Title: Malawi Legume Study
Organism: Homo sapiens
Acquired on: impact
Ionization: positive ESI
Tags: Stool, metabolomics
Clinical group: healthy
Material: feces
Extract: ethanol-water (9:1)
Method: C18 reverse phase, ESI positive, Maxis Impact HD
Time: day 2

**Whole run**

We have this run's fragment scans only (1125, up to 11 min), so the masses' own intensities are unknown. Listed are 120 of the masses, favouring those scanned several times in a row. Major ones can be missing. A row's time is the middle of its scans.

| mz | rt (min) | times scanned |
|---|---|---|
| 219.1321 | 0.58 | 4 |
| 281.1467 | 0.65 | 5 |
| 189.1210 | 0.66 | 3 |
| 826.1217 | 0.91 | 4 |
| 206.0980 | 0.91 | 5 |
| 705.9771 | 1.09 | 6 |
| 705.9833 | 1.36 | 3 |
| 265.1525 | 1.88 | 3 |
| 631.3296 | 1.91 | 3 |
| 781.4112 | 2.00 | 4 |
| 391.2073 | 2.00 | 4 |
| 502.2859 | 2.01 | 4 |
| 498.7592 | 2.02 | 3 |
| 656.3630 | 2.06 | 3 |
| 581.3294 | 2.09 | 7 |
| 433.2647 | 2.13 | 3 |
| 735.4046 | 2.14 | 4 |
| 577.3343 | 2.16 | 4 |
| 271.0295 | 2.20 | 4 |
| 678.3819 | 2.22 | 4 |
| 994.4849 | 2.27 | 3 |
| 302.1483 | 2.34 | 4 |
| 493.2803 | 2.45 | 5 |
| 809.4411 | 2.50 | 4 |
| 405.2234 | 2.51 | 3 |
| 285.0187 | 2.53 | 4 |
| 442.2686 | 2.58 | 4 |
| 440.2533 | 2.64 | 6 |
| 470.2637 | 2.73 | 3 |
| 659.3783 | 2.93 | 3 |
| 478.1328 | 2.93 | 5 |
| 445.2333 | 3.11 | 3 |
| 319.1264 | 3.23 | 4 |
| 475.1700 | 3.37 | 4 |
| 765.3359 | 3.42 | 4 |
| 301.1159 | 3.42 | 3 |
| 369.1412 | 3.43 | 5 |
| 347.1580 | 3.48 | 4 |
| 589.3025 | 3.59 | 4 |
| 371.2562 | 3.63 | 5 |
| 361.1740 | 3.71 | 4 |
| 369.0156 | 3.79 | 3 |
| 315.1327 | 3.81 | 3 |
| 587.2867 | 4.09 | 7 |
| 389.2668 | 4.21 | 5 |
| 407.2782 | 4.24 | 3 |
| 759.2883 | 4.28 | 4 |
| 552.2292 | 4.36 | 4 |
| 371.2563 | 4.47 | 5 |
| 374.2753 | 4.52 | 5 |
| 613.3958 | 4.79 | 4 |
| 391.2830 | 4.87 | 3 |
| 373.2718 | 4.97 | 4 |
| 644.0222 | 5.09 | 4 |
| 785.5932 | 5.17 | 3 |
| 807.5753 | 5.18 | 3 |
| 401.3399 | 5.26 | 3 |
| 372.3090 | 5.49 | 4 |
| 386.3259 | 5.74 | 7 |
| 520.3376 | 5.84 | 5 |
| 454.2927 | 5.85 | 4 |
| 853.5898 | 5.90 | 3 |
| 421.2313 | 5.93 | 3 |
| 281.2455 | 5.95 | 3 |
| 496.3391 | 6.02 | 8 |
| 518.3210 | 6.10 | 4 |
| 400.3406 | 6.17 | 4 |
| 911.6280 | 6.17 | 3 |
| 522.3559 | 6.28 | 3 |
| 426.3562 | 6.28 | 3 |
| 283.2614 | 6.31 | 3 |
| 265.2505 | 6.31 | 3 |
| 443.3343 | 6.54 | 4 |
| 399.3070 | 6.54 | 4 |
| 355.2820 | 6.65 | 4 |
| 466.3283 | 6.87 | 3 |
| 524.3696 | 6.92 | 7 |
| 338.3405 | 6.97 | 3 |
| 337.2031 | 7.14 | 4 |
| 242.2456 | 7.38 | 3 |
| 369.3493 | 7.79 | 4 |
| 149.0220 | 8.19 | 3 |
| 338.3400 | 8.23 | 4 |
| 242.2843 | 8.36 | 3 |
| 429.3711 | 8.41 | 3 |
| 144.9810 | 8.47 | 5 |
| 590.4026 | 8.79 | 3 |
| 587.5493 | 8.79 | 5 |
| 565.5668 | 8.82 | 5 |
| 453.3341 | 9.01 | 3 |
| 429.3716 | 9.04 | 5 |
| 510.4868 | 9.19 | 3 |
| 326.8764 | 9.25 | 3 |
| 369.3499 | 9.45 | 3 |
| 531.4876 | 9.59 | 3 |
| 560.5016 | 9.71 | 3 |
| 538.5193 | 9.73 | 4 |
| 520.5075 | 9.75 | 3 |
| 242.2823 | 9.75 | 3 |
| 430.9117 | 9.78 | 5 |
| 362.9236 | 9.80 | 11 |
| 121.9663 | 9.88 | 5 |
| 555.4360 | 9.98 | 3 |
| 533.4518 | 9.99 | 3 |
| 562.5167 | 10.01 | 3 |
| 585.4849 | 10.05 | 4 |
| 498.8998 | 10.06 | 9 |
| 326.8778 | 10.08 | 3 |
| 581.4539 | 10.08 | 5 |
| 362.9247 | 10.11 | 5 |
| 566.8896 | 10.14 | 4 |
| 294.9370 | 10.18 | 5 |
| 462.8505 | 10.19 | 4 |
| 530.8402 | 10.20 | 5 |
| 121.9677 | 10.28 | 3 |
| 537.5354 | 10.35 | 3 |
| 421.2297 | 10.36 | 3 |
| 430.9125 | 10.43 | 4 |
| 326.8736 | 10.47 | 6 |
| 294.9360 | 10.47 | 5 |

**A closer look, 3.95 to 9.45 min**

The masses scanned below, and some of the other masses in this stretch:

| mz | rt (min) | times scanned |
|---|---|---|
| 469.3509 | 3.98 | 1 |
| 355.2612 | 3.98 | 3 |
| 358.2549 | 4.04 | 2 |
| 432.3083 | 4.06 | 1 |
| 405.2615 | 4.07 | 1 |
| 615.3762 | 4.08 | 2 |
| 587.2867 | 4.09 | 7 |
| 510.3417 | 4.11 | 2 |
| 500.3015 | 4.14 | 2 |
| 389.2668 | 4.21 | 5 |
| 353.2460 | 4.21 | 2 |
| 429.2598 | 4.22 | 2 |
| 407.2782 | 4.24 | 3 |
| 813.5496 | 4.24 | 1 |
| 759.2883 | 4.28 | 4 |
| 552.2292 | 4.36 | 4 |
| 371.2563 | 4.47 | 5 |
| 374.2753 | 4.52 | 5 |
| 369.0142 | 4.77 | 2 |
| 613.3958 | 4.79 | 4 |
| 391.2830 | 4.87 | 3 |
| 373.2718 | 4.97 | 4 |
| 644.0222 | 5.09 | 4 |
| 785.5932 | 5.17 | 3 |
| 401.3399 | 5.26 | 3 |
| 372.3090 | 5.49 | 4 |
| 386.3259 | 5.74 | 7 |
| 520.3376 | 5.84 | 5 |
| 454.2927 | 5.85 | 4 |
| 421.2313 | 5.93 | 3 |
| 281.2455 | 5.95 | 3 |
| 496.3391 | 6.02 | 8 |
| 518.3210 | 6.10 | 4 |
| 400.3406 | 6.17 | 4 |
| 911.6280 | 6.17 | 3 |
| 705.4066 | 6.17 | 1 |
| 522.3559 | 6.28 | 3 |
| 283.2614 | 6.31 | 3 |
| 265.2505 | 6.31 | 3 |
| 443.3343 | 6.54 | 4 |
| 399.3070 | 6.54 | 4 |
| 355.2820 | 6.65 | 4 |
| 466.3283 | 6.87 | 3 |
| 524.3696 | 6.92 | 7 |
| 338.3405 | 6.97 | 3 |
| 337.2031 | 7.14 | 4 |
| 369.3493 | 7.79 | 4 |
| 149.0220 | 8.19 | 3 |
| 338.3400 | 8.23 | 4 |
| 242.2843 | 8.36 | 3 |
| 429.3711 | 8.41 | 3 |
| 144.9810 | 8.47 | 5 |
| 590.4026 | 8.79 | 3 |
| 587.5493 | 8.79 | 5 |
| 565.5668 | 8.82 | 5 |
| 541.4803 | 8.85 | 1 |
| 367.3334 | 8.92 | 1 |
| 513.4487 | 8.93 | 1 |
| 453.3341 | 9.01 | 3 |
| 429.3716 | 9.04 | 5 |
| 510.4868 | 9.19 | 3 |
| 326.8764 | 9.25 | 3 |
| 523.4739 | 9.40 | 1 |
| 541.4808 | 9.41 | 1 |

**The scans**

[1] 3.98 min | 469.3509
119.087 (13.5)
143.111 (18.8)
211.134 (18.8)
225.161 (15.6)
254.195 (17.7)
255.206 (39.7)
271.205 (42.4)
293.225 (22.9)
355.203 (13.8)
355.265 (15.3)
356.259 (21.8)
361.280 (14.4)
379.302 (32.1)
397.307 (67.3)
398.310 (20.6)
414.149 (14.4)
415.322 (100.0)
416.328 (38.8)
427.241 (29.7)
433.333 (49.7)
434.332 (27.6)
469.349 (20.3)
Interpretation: Tentative composition C27H49O6+. Much of the strong signal is not assigned to this ion.

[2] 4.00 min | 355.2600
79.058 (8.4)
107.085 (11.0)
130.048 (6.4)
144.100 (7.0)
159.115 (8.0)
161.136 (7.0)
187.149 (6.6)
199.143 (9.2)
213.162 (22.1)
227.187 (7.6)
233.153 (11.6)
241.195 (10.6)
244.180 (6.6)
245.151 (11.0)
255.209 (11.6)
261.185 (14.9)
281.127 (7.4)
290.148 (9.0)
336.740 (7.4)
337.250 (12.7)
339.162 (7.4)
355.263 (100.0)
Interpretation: Mass differences fit H2O to 337.250. Ranked ion formulas (unconfirmed): C19H35N2O4+, score 0.81. If right, neutral C19H34N2O4, [M+H]+. Under C19H35N2O4+: assigned ions: 337.250 C19H33N2O3+, 261.185 C17H25O2+, 255.209 C14H27N2O2+, 245.151 C11H21N2O4+, 241.195 C18H25+, 213.162 C11H21N2O2+, 199.143 C10H19N2O2+, 187.149 C14H19+, 107.085 C8H11+.

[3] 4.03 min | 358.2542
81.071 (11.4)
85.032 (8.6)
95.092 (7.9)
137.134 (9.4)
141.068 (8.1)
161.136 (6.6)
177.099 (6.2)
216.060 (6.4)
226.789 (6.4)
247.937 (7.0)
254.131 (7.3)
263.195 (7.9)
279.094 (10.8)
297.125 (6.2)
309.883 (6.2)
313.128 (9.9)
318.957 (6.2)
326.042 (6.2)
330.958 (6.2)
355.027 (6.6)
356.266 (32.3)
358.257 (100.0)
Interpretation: Fragments with one fitting formula: 137.134 C10H17+, 81.071 C6H9+.

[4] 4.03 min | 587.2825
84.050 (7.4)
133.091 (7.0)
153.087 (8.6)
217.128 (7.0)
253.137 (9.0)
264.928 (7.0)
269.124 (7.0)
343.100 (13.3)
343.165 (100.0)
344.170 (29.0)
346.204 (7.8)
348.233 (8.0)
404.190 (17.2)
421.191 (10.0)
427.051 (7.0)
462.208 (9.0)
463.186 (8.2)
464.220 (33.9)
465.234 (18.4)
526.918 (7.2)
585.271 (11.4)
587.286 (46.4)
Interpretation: Likely formula C33H38N4O6 ([M+H]+, ion C33H39N4O6+). (p = 0.87). Class: Tetrapyrroles and derivatives. This scan alone may not settle the call.
Ranked candidates for C33H38N4O6 [M+H]+: C=CC1=C(C)C(Cc2[nH]c(C=c3[nH]c(=CC4=NC(=O)C(C)C4=CC)c(C)c3CCC(=O)O)c(CCC(=O)O)c2C)NC1=O, p=0.38; other, p=0.62
Peak formulas, by exact mass: 587.286 C33H39N4O6+ (precursor); 463.186 C26H27N2O6+; 462.208 C31H28NO3+; 421.191 C28H25N2O2+; 348.233 C24H30NO+; 343.165 C19H23N2O4+; 269.124 C11H17N4O4+; 153.087 C4H13N2O4+

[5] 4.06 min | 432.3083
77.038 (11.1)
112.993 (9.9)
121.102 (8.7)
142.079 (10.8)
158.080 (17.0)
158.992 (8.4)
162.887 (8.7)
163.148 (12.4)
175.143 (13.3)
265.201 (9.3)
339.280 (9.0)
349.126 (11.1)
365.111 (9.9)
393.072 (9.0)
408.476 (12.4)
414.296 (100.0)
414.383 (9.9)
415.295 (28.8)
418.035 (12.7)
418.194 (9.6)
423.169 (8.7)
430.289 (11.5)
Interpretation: The ion is C26H42NO4+. This scan alone may not settle the call.

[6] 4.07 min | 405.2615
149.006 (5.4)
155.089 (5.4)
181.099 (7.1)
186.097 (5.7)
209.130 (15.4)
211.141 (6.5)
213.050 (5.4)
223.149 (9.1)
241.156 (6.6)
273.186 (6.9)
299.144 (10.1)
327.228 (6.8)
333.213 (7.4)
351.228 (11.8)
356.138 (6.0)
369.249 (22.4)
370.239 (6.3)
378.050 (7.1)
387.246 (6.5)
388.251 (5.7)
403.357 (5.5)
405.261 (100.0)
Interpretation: Tentative composition C24H37O5+. This scan alone may not settle the call.

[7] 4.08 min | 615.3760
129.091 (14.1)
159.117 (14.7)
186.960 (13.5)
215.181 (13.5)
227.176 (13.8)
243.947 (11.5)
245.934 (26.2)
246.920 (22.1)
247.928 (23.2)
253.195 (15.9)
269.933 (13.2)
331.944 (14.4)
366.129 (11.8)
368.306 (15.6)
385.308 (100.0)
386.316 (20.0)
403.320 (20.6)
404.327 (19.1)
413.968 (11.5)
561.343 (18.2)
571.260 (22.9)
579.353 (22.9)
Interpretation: Tentative composition C32H55O11+. (p = 0.78). Class: Steroids and steroid derivatives.
Peak formulas, by exact mass: 579.353 C32H51O9+; 561.343 C32H49O8+; 403.320 C26H43O3+; 385.308 C26H41O2+; 253.195 C19H25+; 215.181 C16H23+; 159.117 C12H15+; 129.091 C7H13O2+

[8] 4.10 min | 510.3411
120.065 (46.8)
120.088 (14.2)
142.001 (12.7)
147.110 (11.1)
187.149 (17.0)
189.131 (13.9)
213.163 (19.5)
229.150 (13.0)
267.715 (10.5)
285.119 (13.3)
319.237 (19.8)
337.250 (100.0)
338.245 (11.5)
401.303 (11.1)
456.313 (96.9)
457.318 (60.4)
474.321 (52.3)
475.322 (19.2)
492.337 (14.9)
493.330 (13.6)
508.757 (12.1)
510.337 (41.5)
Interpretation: The ion is C28H48NO7+. (p = 0.90). Class: Steroids and steroid derivatives.
Ranked candidates for C28H47NO7 [M+H]+: CC(CCC(=O)NC(CCO)C(=O)O)C1CCC2C3C(O)CC4CC(O)CCC4(C)C3CC(O)C12C (in silico), p=0.09; Thr-CA, CC(O)C(NC(=O)CCC(C)C1CCC2C3C(O)CC4CC(O)CCC4(C)C3CC(O)C12C)C(=O)O, p=0.04; COC(=O)C(CO)NC(=O)CCC(C)C1CCC2C3C(O)CC4CC(O)CCC4(C)C3CC(O)C12C (in silico), p=0.03; other, p=0.84
Peak formulas, by exact mass: 510.337 C28H48NO7+ (precursor); 474.321 C28H44NO5+; 457.318 C25H45O7+; 456.313 C28H42NO4+; 401.303 C26H41O3+; 213.163 C16H21+; 187.149 C14H19+; 120.065 C4H10NO3+

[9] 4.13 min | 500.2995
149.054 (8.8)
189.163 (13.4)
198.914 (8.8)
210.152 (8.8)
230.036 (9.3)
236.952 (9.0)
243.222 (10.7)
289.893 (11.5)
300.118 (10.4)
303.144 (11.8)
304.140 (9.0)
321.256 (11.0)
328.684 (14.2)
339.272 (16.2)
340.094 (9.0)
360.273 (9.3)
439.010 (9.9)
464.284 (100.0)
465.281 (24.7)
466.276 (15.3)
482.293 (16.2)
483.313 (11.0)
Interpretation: Tentative composition C29H42NO6+. This scan alone may not settle the call.

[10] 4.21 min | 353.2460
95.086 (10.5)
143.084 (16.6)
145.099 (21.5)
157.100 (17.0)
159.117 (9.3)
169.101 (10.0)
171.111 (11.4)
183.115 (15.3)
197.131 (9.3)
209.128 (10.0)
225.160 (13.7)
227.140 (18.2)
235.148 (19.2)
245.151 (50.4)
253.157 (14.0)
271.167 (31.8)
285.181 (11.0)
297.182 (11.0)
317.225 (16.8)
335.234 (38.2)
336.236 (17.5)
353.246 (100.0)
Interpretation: The ion is C24H33O2+. This scan alone may not settle the call.

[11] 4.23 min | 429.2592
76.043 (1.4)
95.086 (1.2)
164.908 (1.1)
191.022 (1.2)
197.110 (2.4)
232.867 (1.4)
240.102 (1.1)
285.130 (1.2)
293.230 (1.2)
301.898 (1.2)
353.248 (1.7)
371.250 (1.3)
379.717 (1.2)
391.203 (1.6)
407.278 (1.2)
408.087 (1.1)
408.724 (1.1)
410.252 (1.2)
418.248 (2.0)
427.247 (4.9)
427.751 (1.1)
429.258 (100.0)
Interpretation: Tentative composition C24H38NaO5+. This scan alone may not settle the call.

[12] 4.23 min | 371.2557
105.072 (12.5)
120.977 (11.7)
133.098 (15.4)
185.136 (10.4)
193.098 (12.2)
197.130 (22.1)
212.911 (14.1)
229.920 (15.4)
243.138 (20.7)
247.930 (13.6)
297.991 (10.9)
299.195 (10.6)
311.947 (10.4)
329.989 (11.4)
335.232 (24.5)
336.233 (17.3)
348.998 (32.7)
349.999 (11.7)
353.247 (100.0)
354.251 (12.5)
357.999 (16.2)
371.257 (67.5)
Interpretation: The ion is C24H35O3+. This scan alone may not settle the call. Much of the strong signal is not assigned to this ion.

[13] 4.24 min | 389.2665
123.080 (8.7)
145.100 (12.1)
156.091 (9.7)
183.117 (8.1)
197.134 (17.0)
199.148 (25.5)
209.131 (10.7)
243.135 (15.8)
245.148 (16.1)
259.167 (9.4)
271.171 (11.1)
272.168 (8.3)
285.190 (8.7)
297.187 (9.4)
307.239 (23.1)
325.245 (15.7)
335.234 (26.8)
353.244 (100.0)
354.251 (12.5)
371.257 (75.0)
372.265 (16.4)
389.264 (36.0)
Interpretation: Tentative composition C24H37O4+.

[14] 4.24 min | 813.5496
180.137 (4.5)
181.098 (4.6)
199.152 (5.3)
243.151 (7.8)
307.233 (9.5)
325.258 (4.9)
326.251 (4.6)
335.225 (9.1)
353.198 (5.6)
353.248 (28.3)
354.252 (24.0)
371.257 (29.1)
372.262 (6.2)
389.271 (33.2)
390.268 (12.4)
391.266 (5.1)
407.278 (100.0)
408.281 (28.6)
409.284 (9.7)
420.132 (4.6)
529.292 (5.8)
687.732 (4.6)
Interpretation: Tentative composition C48H77O10+. (p = 0.80).
Peak formulas, by exact mass: 407.278 C24H39O5+; 389.271 C24H37O4+; 371.257 C24H35O3+; 353.248 C24H33O2+; 353.198 C19H29O6+

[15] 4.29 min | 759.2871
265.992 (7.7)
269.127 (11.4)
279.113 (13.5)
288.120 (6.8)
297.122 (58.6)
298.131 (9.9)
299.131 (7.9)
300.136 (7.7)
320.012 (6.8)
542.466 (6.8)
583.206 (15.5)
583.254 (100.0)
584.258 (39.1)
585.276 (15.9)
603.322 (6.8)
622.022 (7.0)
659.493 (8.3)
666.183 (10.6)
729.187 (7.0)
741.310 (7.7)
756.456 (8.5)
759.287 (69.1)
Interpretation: Likely formula C39H42N4O12 ([M+H]+, ion C39H43N4O12+). (p = 0.79). Class: Tetrapyrroles and derivatives. This scan alone may not settle the call.
Peak formulas, by exact mass: 759.287 C39H43N4O12+ (precursor); 300.136 C16H18N3O3+; 297.122 C17H17N2O3+; 288.120 C11H18N3O6+; 279.113 C17H15N2O2+; 269.127 C16H17N2O2+

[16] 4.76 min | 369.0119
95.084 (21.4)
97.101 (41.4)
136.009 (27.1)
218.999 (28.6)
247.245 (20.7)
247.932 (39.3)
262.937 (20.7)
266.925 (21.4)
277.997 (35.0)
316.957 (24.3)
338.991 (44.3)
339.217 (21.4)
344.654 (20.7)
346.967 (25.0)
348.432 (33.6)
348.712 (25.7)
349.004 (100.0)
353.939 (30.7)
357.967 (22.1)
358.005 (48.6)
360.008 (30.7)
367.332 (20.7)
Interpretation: Mass differences fit HF to 349.004. Fragments with one fitting formula: 97.101 C7H13+.

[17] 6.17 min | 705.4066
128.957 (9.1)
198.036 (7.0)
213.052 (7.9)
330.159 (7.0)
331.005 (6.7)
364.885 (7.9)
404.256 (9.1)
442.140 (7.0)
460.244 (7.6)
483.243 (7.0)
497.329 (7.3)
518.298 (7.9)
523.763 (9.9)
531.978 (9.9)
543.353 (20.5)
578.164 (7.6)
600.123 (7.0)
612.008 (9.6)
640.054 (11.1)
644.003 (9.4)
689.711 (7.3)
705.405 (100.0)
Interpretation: Mass differences fit C6H10O5 to 543.353.

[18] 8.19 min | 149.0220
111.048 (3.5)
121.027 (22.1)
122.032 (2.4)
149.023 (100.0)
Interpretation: Tentative composition C8H5O3+. (p = 0.72).
Peak formulas, by exact mass: 149.023 C8H5O3+ (precursor); 121.027 C7H5O2+

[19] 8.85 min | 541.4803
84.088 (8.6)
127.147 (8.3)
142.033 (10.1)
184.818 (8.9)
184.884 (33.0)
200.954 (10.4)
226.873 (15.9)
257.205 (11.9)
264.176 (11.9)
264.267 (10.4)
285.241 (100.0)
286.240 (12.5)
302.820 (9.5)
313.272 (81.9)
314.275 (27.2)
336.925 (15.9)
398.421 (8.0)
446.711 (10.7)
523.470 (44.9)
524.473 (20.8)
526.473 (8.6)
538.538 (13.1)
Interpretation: Likely formula C33H64O5 ([M+H]+, ion C33H65O5+). (p = 0.77). Class: Glycerolipids.
Peak formulas, by exact mass: 523.470 C33H63O4+; 313.272 C19H37O3+; 285.241 C17H33O3+

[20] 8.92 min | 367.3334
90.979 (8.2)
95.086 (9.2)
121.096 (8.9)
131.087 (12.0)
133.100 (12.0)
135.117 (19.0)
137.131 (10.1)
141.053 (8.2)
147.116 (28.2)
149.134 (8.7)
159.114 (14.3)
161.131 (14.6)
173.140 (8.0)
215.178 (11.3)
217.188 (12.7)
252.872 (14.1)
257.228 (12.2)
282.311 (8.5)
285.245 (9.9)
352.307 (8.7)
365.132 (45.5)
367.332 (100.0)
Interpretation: Fragments with one fitting formula: 149.134 C11H17+, 135.117 C10H15+, 131.087 C10H11+, 121.096 C4H13N2O2+, 95.086 C7H11+.

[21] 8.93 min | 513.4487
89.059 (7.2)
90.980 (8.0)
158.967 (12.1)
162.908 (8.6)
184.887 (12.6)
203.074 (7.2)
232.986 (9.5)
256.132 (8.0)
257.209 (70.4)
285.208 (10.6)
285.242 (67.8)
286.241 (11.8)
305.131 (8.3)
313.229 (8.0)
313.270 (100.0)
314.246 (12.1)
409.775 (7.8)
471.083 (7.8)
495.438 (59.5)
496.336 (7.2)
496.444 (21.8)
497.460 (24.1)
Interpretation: Tentative composition C31H61O5+.

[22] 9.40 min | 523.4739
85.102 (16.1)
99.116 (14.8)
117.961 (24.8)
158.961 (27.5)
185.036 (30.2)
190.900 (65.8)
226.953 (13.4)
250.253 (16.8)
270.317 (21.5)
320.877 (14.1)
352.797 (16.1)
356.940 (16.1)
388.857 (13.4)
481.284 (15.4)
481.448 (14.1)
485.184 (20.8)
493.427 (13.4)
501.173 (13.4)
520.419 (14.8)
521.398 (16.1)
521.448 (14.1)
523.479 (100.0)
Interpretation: Tentative composition C33H63O4+. Another ion of the same compound would help confirm this.

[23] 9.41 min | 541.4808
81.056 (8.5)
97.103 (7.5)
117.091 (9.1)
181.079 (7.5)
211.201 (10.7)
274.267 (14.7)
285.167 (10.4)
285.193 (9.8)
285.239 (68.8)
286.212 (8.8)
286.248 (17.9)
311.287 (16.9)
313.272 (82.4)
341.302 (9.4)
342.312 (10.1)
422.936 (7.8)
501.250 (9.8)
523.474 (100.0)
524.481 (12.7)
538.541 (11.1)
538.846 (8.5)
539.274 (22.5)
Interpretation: Likely formula C33H64O5 ([M+H]+, ion C33H65O5+). (p = 0.81). Class: Glycerolipids.
Peak formulas, by exact mass: 523.474 C33H63O4+; 341.302 C21H41O3+; 313.272 C19H37O3+; 117.091 C6H13O2+

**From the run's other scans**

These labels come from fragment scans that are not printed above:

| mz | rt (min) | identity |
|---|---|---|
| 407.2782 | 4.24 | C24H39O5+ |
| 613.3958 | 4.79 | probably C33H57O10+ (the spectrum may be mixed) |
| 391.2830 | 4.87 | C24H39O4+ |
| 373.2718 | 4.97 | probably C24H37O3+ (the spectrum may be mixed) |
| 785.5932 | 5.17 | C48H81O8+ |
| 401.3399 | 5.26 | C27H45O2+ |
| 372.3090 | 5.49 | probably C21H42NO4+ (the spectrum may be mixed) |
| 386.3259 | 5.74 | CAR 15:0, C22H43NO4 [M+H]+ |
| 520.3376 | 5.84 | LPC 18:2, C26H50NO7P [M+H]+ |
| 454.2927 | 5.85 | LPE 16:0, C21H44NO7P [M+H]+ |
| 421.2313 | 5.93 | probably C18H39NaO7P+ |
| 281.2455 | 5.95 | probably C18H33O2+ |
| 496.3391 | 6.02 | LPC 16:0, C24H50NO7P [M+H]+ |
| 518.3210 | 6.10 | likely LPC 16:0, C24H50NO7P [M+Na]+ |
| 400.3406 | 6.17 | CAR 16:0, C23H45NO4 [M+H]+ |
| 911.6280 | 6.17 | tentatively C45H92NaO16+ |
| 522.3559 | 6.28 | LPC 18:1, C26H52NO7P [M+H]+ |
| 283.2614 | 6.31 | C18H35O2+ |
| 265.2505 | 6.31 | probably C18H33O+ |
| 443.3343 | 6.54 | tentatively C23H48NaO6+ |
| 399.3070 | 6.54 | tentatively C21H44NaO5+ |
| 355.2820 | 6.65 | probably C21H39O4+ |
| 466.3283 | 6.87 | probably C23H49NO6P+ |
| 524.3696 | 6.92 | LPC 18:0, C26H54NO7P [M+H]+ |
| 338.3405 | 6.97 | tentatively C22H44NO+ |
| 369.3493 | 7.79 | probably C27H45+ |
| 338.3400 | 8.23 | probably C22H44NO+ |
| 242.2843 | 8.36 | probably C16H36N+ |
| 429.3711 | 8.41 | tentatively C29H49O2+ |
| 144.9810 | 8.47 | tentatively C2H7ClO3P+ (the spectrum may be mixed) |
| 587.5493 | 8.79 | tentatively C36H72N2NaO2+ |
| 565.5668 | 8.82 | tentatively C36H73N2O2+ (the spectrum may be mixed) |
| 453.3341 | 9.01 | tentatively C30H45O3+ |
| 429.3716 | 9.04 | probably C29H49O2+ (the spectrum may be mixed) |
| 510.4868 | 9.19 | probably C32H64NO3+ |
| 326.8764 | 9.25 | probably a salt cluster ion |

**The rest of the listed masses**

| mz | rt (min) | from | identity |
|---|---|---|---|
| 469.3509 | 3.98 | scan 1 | tentatively C27H49O6+ (the spectrum may be mixed) |
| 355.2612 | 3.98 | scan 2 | unknown |
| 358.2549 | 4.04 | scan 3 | unknown |
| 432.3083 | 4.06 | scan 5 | probably C26H42NO4+ |
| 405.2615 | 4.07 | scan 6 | tentatively C24H37O5+ |
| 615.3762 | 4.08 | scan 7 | tentatively C32H55O11+ |
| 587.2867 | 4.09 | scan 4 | probably C33H38N4O6 [M+H]+ |
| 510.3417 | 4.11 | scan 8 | C28H48NO7+ |
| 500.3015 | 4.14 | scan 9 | tentatively C29H42NO6+ |
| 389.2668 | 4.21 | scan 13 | tentatively C24H37O4+ |
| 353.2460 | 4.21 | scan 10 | probably C24H33O2+ |
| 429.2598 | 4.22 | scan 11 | tentatively C24H38NaO5+ |
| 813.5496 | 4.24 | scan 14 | tentatively C48H77O10+ |
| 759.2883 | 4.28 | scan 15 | probably C39H42N4O12 [M+H]+ |
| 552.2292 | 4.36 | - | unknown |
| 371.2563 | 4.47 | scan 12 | probably C24H35O3+ (the spectrum may be mixed) |
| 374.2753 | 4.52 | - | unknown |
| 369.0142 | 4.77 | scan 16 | unknown |
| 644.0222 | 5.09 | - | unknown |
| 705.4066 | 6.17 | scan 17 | unknown |
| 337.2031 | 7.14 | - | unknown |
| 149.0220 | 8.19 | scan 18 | tentatively C8H5O3+ |
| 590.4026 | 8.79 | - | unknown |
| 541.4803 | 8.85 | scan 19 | probably C33H64O5 [M+H]+ |
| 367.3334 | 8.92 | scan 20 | unknown |
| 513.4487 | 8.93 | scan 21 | tentatively C31H61O5+ |
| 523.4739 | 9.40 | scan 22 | tentatively C33H63O4+ |
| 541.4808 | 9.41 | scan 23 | probably C33H64O5 [M+H]+ |